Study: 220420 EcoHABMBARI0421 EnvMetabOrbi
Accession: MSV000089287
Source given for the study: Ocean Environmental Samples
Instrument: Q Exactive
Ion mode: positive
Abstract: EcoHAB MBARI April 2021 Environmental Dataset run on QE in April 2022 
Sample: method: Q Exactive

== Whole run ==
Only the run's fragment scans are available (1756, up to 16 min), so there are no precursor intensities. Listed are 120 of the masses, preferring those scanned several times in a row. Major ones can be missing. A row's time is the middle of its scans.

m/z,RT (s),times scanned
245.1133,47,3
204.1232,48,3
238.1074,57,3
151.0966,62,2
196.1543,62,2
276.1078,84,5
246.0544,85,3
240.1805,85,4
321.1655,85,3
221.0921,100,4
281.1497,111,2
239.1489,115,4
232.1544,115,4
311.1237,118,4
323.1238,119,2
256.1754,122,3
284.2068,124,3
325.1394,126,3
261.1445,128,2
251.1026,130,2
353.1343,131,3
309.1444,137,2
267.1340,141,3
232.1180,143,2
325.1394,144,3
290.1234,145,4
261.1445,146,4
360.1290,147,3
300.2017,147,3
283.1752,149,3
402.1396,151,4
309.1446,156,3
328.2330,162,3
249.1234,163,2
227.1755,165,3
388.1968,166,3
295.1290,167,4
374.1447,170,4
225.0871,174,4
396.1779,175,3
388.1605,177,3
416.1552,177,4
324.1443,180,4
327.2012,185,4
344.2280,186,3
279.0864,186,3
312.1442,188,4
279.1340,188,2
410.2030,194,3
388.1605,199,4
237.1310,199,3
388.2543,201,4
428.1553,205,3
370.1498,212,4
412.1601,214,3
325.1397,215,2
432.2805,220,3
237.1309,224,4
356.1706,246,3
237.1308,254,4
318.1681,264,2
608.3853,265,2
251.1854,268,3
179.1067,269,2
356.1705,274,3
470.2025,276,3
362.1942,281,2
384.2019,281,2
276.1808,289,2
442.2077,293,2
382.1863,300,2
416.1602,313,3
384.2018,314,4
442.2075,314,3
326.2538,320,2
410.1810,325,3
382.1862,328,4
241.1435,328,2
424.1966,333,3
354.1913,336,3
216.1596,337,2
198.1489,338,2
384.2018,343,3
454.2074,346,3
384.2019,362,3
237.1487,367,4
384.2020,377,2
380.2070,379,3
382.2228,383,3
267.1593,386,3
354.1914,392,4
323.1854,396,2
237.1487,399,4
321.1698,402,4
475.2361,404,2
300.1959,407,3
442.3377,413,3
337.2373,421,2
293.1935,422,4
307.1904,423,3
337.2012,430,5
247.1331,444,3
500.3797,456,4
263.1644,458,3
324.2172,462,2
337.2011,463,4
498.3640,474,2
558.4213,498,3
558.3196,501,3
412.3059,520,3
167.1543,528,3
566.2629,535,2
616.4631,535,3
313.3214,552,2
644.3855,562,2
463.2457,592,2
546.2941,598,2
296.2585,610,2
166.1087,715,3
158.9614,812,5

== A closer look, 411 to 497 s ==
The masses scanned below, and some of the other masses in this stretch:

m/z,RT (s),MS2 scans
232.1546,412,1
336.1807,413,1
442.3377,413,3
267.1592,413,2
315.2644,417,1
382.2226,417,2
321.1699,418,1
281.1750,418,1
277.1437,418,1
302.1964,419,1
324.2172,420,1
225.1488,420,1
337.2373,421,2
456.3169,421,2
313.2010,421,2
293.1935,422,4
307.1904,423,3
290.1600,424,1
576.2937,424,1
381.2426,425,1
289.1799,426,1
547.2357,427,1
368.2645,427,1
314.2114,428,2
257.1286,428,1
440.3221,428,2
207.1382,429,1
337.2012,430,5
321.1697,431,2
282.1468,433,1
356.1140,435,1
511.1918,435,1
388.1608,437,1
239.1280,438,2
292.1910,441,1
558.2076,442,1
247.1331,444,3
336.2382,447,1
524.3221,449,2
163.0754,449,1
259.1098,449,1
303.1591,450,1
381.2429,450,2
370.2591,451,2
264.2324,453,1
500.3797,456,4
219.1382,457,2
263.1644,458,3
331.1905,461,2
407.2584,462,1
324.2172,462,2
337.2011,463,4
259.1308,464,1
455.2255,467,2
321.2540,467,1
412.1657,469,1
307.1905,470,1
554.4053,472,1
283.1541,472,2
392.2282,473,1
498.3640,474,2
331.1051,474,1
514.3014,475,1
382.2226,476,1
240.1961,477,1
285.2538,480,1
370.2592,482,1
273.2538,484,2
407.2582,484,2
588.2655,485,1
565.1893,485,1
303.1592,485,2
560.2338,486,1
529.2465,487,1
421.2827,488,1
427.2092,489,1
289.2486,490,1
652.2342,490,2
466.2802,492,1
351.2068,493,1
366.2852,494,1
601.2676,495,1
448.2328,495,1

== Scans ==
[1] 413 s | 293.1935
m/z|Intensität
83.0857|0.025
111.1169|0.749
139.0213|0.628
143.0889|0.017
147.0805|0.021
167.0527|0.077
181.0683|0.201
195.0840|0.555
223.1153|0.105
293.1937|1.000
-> The ion is C18H29OS+.
Peak formulas, by exact mass:
- 111.1169 C8H15+
- 139.0213 C7H7OS+
- 167.0527 C9H11OS+
- 181.0683 C10H13OS+
- 195.0840 C11H15OS+
- 223.1153 C13H19OS+
- 293.1937 C18H29OS+ (precursor)

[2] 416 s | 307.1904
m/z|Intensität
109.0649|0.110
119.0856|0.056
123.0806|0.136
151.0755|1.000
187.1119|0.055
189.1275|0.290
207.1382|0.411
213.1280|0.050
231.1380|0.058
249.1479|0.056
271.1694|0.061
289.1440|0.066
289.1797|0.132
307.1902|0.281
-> The ion is C18H27O4+.
Peak formulas, by exact mass:
- 109.0649 C7H9O+
- 119.0856 C9H11+
- 123.0806 C8H11O+
- 151.0755 C9H11O2+
- 187.1119 C13H15O+
- 189.1275 C13H17O+
- 207.1382 C13H19O2+
- 213.1280 C15H17O+
- 231.1380 C15H19O2+
- 249.1479 C15H21O3+
- 271.1694 C18H23O2+
- 289.1797 C18H25O3+
- 307.1902 C18H27O4+ (precursor)

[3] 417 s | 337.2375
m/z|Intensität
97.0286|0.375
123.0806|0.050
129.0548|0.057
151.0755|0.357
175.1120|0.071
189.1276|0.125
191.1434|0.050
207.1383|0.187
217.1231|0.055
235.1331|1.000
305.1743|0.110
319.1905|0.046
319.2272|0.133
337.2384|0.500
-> The ion is C20H33O4+.
Peak formulas, by exact mass:
- 97.0286 C5H5O2+
- 123.0806 C8H11O+
- 129.0548 C6H9O3+
- 151.0755 C9H11O2+
- 175.1120 C12H15O+
- 189.1276 C13H17O+
- 191.1434 C13H19O+
- 207.1383 C13H19O2+
- 235.1331 C14H19O3+
- 319.2272 C20H31O3+
- 337.2384 C20H33O4+ (precursor)

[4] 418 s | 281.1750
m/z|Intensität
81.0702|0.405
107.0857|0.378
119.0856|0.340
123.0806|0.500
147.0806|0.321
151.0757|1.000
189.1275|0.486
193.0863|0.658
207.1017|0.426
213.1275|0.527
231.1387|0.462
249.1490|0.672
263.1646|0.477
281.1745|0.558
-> The ion is C16H25O4+.
Peak formulas, by exact mass:
- 81.0702 C6H9+
- 107.0857 C8H11+
- 119.0856 C9H11+
- 123.0806 C8H11O+
- 147.0806 C10H11O+
- 151.0757 C9H11O2+
- 189.1275 C13H17O+
- 193.0863 C11H13O3+
- 207.1017 C12H15O3+
- 213.1275 C15H17O+
- 231.1387 C15H19O2+
- 249.1490 C15H21O3+
- 263.1646 C16H23O3+
- 281.1745 C16H25O4+ (precursor)

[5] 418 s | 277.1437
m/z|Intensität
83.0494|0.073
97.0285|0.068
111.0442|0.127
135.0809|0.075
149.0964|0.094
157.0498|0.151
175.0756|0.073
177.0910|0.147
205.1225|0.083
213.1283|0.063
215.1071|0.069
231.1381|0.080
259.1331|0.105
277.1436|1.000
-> The ion is C16H21O4+.
Peak formulas, by exact mass:
- 83.0494 C5H7O+
- 97.0285 C5H5O2+
- 111.0442 C6H7O2+
- 135.0809 C9H11O+
- 149.0964 C10H13O+
- 157.0498 C7H9O4+
- 175.0756 C11H11O2+
- 177.0910 C11H13O2+
- 205.1225 C13H17O2+
- 213.1283 C15H17O+
- 215.1071 C14H15O2+
- 231.1381 C15H19O2+
- 259.1331 C16H19O3+
- 277.1436 C16H21O4+ (precursor)

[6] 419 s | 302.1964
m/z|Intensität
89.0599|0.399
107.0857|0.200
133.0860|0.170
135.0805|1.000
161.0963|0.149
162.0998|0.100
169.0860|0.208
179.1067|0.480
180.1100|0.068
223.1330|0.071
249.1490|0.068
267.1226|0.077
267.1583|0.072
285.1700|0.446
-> Ion C15H28NO5+, likely [M+NH4]+ of C15H24O5; structure open.
Peak formulas, by exact mass:
- 89.0599 C4H9O2+
- 107.0857 C8H11+
- 133.0860 C6H13O3+
- 135.0805 C9H11O+
- 161.0963 C11H13O+
- 169.0860 C9H13O3+
- 223.1330 C13H19O3+
- 249.1490 C15H21O3+
- 285.1700 C15H25O5+

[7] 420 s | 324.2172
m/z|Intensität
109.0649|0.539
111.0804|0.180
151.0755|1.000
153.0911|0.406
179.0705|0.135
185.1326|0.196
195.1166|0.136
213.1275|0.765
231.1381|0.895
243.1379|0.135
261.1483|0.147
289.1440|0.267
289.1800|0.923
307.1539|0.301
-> Ion C18H30NO4+, likely [M+NH4]+ of C18H26O4; structure open.
Peak formulas, by exact mass:
- 109.0649 C7H9O+
- 111.0804 C7H11O+
- 151.0755 C9H11O2+
- 153.0911 C9H13O2+
- 179.0705 C10H11O3+
- 195.1166 C15H15+
- 213.1275 C15H17O+
- 231.1381 C15H19O2+
- 243.1379 C16H19O2+
- 261.1483 C16H21O3+
- 289.1800 C18H25O3+

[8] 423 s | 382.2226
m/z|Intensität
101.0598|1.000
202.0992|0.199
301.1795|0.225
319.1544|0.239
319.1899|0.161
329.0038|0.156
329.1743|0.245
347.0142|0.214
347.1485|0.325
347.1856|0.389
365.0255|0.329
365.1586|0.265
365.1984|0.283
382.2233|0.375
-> Ion C20H32NO6+, likely [M+NH4]+ of C20H28O6; structure open.
Peak formulas, by exact mass:
- 101.0598 C5H9O2+
- 202.0992 C13H14O2+•
- 301.1795 C19H25O3+
- 319.1544 C18H23O5+
- 319.1899 C19H27O4+
- 329.1743 C20H25O4+
- 347.1856 C20H27O5+
- 382.2233 C20H32NO6+ (precursor)

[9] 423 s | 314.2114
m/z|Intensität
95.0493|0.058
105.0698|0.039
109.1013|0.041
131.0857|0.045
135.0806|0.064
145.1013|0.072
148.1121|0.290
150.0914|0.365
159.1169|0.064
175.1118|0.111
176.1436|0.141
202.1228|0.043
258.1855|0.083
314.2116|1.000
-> Tentative composition C20H28NO2+.
Peak formulas, by exact mass:
- 95.0493 C6H7O+
- 105.0698 C8H9+
- 109.1013 C8H13+
- 131.0857 C10H11+
- 135.0806 C9H11O+
- 145.1013 C11H13+
- 148.1121 C10H14N+
- 150.0914 C9H12NO+
- 159.1169 C12H15+
- 175.1118 C12H15O+
- 176.1436 C12H18N+
- 202.1228 C13H16NO+
- 258.1855 C17H24NO+
- 314.2116 C20H28NO2+ (precursor)

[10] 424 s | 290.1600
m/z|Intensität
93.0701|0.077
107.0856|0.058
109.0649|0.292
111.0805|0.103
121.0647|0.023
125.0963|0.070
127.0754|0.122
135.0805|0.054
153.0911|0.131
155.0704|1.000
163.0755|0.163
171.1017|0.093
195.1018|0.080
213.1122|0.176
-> The ion is C13H24NO6+.
Peak formulas, by exact mass:
- 93.0701 C7H9+
- 107.0856 C8H11+
- 109.0649 C7H9O+
- 111.0805 C7H11O+
- 125.0963 C8H13O+
- 127.0754 C7H11O2+
- 135.0805 C9H11O+
- 153.0911 C9H13O2+
- 155.0704 C8H11O3+
- 163.0755 C10H11O2+
- 171.1017 C9H15O3+
- 195.1018 C11H15O3+
- 213.1122 C11H17O4+

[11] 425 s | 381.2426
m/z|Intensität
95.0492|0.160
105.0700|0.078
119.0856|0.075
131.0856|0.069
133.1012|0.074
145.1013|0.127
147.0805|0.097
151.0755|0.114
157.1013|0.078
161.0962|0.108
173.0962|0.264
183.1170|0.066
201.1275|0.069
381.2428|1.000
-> The ion is C25H33O3+.
Peak formulas, by exact mass:
- 95.0492 C6H7O+
- 105.0700 C8H9+
- 119.0856 C9H11+
- 131.0856 C10H11+
- 133.1012 C10H13+
- 145.1013 C11H13+
- 147.0805 C10H11O+
- 151.0755 C9H11O2+
- 157.1013 C12H13+
- 161.0962 C11H13O+
- 173.0962 C12H13O+
- 183.1170 C14H15+
- 201.1275 C14H17O+
- 381.2428 C25H33O3+ (precursor)

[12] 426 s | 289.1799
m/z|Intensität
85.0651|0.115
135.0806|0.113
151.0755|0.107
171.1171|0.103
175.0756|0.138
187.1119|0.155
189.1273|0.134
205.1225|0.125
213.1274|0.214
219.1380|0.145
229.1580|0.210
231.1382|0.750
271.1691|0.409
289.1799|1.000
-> The ion is C18H25O3+.
Peak formulas, by exact mass:
- 85.0651 C5H9O+
- 135.0806 C9H11O+
- 151.0755 C9H11O2+
- 171.1171 C13H15+
- 175.0756 C11H11O2+
- 187.1119 C13H15O+
- 189.1273 C13H17O+
- 205.1225 C13H17O2+
- 213.1274 C15H17O+
- 219.1380 C14H19O2+
- 229.1580 C16H21O+
- 231.1382 C15H19O2+
- 271.1691 C18H23O2+
- 289.1799 C18H25O3+ (precursor)

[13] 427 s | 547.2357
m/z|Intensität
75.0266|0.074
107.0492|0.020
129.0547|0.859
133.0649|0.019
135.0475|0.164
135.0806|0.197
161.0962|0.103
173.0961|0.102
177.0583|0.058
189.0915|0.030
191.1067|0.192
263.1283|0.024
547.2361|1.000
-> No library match. Candidate ion formulas, none certain: C29H39O8S+ 0.15. Low-mass fragments fit 135.0806 C9H11O+, 129.0547 C6H9O3+.

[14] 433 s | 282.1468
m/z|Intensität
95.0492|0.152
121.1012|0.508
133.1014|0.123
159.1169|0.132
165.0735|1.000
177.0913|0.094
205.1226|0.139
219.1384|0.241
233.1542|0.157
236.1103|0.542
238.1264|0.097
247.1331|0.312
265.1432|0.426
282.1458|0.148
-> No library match. Formula: undetermined. Low-mass fragments fit 159.1169 C12H15+, 133.1014 C10H13+, 121.1012 C9H13+, 95.0492 C6H7O+.

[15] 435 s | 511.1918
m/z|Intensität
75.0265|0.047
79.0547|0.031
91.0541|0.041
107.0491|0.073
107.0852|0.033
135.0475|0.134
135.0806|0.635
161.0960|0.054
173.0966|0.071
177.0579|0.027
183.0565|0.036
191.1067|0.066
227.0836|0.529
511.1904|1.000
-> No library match. Formula: undetermined. Low-mass fragments fit 135.0806 C9H11O+, 107.0852 C8H11+, 107.0491 C7H7O+, 91.0541 C7H7+.

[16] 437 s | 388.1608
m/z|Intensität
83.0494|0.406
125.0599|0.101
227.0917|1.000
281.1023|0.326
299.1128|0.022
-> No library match. Candidate ion formulas, none certain: C17H26NO9+ 0.89. The first would be C17H22O9 as [M+NH4]+. Under C17H26NO9+: assigned product ions: 281.1023 C14H17O6+, 227.0917 C11H15O5+, 125.0599 C7H9O2+, 83.0494 C5H7O+.

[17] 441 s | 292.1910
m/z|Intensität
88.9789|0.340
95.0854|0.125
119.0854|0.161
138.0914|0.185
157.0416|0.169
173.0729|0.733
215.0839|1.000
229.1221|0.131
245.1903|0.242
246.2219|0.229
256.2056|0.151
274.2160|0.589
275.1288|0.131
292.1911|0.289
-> Tentative composition C17H26NO3+. Much of the strong signal is not assigned to this ion.

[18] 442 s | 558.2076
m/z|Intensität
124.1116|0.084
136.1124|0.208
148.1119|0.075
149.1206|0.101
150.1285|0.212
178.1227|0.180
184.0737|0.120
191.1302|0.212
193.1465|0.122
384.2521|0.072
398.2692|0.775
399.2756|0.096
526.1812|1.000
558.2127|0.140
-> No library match. Formula: undetermined. Precursor loses CH4O to 526.1812. Low-mass fragments fit 148.1119 C10H14N+, 136.1124 C9H14N+.

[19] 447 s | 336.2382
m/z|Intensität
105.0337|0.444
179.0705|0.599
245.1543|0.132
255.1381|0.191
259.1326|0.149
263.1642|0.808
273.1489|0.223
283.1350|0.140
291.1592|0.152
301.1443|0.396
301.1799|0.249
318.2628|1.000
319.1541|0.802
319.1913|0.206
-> Tentative composition C16H34NO6+. This spectrum alone may not be enough to confirm it. Much of the strong signal is not assigned to this ion.

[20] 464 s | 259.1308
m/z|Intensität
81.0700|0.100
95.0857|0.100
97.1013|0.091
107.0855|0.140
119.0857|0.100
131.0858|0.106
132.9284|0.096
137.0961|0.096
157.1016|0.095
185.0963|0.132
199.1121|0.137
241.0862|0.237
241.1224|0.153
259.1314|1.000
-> Ion C14H20NaO3+, likely [M+Na]+ of C14H20O3; structure open. Another ion of the same compound would help confirm this.
Peak formulas, by exact mass:
- 81.0700 C6H9+
- 95.0857 C7H11+
- 97.1013 C7H13+
- 107.0855 C8H11+
- 119.0857 C9H11+
- 131.0858 C10H11+
- 137.0961 C9H13O+
- 157.1016 C12H13+
- 185.0963 C13H13O+
- 199.1121 C14H15O+
- 259.1314 C14H20NaO3+ (precursor)

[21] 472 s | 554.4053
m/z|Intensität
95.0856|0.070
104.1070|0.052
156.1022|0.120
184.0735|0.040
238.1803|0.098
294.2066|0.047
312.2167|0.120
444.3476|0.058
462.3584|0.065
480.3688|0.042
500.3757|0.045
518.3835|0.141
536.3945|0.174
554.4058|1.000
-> Ion C31H56NO7+, likely [M+H]+ of C31H55NO7; structure open.
Peak formulas, by exact mass:
- 95.0856 C7H11+
- 104.1070 C5H14NO+
- 156.1022 C8H14NO2+
- 238.1803 C14H24NO2+
- 294.2066 C17H28NO3+
- 312.2167 C17H30NO4+
- 444.3476 C28H46NO3+
- 462.3584 C28H48NO4+
- 480.3688 C28H50NO5+
- 518.3835 C31H52NO5+
- 536.3945 C31H54NO6+
- 554.4058 C31H56NO7+ (precursor)

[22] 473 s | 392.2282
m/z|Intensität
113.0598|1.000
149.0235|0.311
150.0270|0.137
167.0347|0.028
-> Likely C=C(C)C(=O)OCCOCCOCCOCCOCCOC(=O)C(=C)C (C18H30O8, [M+NH4]+).
Peak formulas, by exact mass:
- 113.0598 C6H9O2+ (piece *CCOC(=O)C(=C)C)
- 149.0235 C8H5O3+
Ranked candidates for C18H30O8 [M+NH4]+:
- C=C(C)C(=O)OCCOCCOCCOCCOCCOC(=O)C(=C)C (0.70)
- none of these (0.30)

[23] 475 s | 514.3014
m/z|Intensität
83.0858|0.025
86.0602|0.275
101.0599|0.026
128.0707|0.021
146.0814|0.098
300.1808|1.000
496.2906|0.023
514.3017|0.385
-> The ion is best explained as C26H44NO9+.
Peak formulas, by exact mass:
- 86.0602 C4H8NO+
- 146.0814 C6H12NO3+
- 300.1808 C15H26NO5+
- 514.3017 C26H44NO9+ (precursor)

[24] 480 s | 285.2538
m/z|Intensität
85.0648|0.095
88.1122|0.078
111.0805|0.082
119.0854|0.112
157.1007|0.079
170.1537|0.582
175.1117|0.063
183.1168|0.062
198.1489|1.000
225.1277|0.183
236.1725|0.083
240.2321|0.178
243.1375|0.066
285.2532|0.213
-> Tentative composition C16H33N2O2+. Another ion of the same compound would help confirm this.
Peak formulas, by exact mass:
- 85.0648 C5H9O+
- 88.1122 C5H14N+
- 111.0805 C7H11O+
- 119.0854 C9H11+
- 170.1537 C10H20NO+
- 198.1489 C11H20NO2+
- 240.2321 C15H30NO+
- 285.2532 C16H33N2O2+ (precursor)

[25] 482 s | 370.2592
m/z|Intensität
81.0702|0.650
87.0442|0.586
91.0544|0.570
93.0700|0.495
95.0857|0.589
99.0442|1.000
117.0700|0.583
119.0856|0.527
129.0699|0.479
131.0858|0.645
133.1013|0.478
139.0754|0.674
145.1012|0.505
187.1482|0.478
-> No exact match. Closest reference: 7-hydroxy-1,4a-dimethyl-9-oxo-7-propan-2-yl-2,3,4,4b,5,6,10,10a-octahydrophenanthrene-1-carboxylic acid, CC(C)C1(O)C=C2C(=O)CC3C(C)(C(=O)O)CCCC3(C)C2CC1 ([M+NH4]+ 352.2482), shifted by +18.0106 (+H2O). Ion formula C20H36NO5+. Treat the relationship as a lead only.
Peak formulas, by exact mass:
- 81.0702 C6H9+
- 87.0442 C4H7O2+
- 91.0544 C7H7+
- 93.0700 C7H9+
- 95.0857 C7H11+
- 117.0700 C9H9+
- 119.0856 C9H11+
- 129.0699 C10H9+
- 131.0858 C10H11+
- 133.1013 C10H13+
- 139.0754 C8H11O2+
- 145.1012 C11H13+

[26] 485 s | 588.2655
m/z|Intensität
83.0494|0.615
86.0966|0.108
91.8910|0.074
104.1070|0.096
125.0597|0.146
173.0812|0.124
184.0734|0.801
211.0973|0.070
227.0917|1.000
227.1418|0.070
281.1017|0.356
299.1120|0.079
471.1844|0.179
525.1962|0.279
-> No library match. Candidate ion formulas, none certain: C27H42NO13+ 0.86. Under C27H42NO13+: assigned ions: 525.1962 C25H33O12+, 299.1120 C14H19O7+, 281.1017 C14H17O6+, 227.0917 C11H15O5+, 211.0973 C11H15O4+, 173.0812 C8H13O4+, 125.0597 C7H9O2+, 83.0494 C5H7O+.

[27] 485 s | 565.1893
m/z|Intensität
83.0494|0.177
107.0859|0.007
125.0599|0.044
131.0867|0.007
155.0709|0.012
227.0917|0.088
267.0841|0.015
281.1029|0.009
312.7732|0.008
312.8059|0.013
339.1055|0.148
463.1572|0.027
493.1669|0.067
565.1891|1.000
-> Tentative composition C25H34NaO13+.
Peak formulas, by exact mass:
- 83.0494 C5H7O+
- 107.0859 C8H11+
- 125.0599 C7H9O2+
- 155.0709 C8H11O3+
- 227.0917 C11H15O5+
- 267.0841 C11H16NaO6+
- 281.1029 C14H17O6+
- 339.1055 C14H20NaO8+
- 463.1572 C21H28NaO10+
- 565.1891 C25H34NaO13+ (precursor)

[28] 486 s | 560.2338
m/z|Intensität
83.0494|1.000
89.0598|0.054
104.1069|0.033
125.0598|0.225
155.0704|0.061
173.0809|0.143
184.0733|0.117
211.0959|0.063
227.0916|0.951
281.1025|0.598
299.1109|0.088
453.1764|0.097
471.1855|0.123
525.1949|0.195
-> Ion C25H38NO13+, likely [M+NH4]+ of C25H34O13; structure open.
Peak formulas, by exact mass:
- 83.0494 C5H7O+
- 89.0598 C4H9O2+
- 125.0598 C7H9O2+
- 155.0704 C8H11O3+
- 173.0809 C8H13O4+
- 211.0959 C11H15O4+
- 227.0916 C11H15O5+
- 281.1025 C14H17O6+
- 453.1764 C22H29O10+
- 471.1855 C22H31O11+

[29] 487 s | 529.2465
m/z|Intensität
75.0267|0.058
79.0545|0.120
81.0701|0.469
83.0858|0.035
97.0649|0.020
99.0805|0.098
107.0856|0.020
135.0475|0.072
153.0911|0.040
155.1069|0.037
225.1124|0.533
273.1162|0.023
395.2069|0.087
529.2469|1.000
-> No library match. Candidate ion formulas, none certain: C26H41O9S+ 0.82. Under C26H41O9S+: assigned product ions: 395.2069 C21H31O7+, 273.1162 C13H21O4S+, 225.1124 C12H17O4+, 155.1069 C9H15O2+, 153.0911 C9H13O2+, 135.0475 C5H11O2S+, 99.0805 C6H11O+, 83.0858 C6H11+, 81.0701 C6H9+, 79.0545 C6H7+, 75.0267 C3H7S+.

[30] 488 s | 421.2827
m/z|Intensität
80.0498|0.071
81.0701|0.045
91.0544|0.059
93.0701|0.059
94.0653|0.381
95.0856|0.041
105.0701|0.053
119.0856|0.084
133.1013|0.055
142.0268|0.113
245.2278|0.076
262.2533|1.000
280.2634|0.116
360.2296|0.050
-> Ion C20H42N2O5P+, likely [M+H]+ of C20H41N2O5P; structure open. Likely class: Organic phosphoric acids and derivatives.
Peak formulas, by exact mass:
- 80.0498 C5H6N+
- 81.0701 C6H9+
- 91.0544 C7H7+
- 93.0701 C7H9+
- 94.0653 C6H8N+
- 95.0856 C7H11+
- 105.0701 C8H9+
- 119.0856 C9H11+
- 133.1013 C10H13+
- 142.0268 C2H9NO4P+
- 262.2533 C18H32N+
- 280.2634 C18H34NO+
- 360.2296 C18H35NO4P+
Ranked candidates for C20H41N2O5P [M+H]+:
- CCCCCCCCCC=CCCC=CC(O)C(N)COP(=O)(O)OCCN (in silico) (0.16)
- none of these (0.84)

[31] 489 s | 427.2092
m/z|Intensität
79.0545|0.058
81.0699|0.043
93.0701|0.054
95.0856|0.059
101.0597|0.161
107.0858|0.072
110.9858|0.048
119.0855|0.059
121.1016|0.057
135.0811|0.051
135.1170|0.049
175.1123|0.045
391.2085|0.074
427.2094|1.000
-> Tentative composition C23H32NaO6+.
Peak formulas, by exact mass:
- 79.0545 C6H7+
- 81.0699 C6H9+
- 93.0701 C7H9+
- 95.0856 C7H11+
- 101.0597 C5H9O2+
- 107.0858 C8H11+
- 119.0855 C9H11+
- 121.1016 C9H13+
- 135.0811 C9H11O+
- 135.1170 C10H15+
- 175.1123 C12H15O+
- 427.2094 C23H32NaO6+ (precursor)
Ranked candidates for C23H32O6 [M+Na]+:
- Mer-NF-5003-B, CC1CCC2C(C)(C)C(O)C(O)CC2(C)C12Cc1c(O)cc(CO)c(C=O)c1O2 (0.17)
- none of these (0.83)

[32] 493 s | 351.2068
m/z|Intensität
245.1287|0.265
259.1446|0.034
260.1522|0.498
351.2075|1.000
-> Ion C22H27N2O2+, likely [M+H]+ of C22H26N2O2; structure open.
Peak formulas, by exact mass:
- 245.1287 C14H17N2O2+
- 259.1446 C15H19N2O2+
- 260.1522 C15H20N2O2+•
- 351.2075 C22H27N2O2+ (precursor)

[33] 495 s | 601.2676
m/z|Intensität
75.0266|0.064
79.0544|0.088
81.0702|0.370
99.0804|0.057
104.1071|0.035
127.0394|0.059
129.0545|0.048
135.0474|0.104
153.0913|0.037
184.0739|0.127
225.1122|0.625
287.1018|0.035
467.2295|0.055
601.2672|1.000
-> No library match. Formula: undetermined. Low-mass fragments fit 153.0913 C9H13O2+, 129.0545 C6H9O3+, 127.0394 C6H7O3+, 104.1071 C5H14NO+, 99.0804 C6H11O+, 81.0702 C6H9+, 79.0544 C6H7+.

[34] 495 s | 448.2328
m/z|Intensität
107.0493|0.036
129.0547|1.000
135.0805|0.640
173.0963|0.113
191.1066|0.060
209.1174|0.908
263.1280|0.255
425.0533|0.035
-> The ion is C24H34NO7+. Likely class: Benzene and substituted derivatives.
Peak formulas, by exact mass:
- 129.0547 C6H9O3+
- 135.0805 C9H11O+
- 173.0963 C12H13O+
- 191.1066 C12H15O2+
- 209.1174 C12H17O3+
- 263.1280 C15H19O4+

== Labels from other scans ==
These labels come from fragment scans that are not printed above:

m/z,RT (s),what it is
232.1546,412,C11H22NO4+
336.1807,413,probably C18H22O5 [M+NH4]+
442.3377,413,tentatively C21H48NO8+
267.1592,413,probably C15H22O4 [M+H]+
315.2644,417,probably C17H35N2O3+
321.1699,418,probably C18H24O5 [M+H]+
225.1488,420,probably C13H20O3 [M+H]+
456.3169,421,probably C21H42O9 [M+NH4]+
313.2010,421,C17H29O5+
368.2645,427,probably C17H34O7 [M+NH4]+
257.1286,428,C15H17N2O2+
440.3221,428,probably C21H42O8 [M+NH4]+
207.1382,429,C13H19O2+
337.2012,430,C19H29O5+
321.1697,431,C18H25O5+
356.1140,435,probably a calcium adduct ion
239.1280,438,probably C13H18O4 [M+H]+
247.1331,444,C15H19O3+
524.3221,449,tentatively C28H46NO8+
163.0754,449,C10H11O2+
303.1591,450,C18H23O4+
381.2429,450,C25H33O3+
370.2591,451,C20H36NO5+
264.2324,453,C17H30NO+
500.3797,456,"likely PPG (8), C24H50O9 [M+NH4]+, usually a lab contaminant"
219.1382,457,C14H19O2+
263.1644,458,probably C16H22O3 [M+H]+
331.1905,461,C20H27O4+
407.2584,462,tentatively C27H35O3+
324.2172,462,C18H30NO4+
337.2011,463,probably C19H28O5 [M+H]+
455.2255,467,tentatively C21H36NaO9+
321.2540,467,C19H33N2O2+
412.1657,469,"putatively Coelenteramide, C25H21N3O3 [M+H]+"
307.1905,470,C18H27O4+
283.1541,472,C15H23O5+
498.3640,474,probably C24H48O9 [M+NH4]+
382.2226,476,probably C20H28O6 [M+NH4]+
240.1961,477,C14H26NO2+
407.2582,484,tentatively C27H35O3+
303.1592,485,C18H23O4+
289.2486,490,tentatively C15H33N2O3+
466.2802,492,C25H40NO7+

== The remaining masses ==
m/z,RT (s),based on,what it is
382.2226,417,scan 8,probably C20H28O6 [M+NH4]+
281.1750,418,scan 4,C16H25O4+
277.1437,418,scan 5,C16H21O4+
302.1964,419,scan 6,probably C15H24O5 [M+NH4]+
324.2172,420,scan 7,probably C18H26O4 [M+NH4]+
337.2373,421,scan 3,C20H33O4+
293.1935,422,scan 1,C18H29OS+
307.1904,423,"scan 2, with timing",probably [M+H]+ of the molecule that gives 324.2172 (C18H26O4)
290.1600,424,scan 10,C13H24NO6+
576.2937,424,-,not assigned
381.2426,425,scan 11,C25H33O3+
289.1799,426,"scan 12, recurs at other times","C18H25O3+ (perhaps background, or a peak's tail)"
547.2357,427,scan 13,not assigned
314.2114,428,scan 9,tentatively C20H28NO2+
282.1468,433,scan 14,not assigned
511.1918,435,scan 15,not assigned
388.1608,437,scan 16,not assigned
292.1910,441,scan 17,tentatively C17H26NO3+ (the spectrum may be mixed)
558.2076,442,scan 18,not assigned
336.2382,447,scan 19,tentatively C16H34NO6+ (the spectrum may be mixed)
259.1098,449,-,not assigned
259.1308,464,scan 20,probably C14H20O3 [M+Na]+
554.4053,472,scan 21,probably C31H55NO7 [M+H]+
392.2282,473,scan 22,"likely C=C(C)C(=O)OCCOCCOCCOCCOCCOC(=O)C(=C)C, C18H30O8 [M+NH4]+, usually a lab contaminant"
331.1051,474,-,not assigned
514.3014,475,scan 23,C26H44NO9+
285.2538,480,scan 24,tentatively C16H33N2O2+
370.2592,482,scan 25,C20H36NO5+
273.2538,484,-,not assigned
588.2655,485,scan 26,not assigned
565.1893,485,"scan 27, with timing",probably [M+Na]+ of the molecule that gives 560.2338 (C25H34O13)
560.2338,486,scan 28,probably C25H34O13 [M+NH4]+
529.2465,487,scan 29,not assigned
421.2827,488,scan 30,probably C20H41N2O5P [M+H]+
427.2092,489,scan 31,tentatively C23H32NaO6+
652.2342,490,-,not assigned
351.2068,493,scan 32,probably C22H26N2O2 [M+H]+
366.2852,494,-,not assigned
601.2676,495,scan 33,not assigned
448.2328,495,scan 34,C24H34NO7+

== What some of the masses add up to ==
- At 420 s, 2 masses probably come from one molecule, C18H26O4: 324.2172 [M+NH4]+ and 307.1904 [M+H]+.
- At 486 s, 2 masses probably come from one molecule, C25H34O13: 560.2338 [M+NH4]+ and 565.1893 [M+Na]+.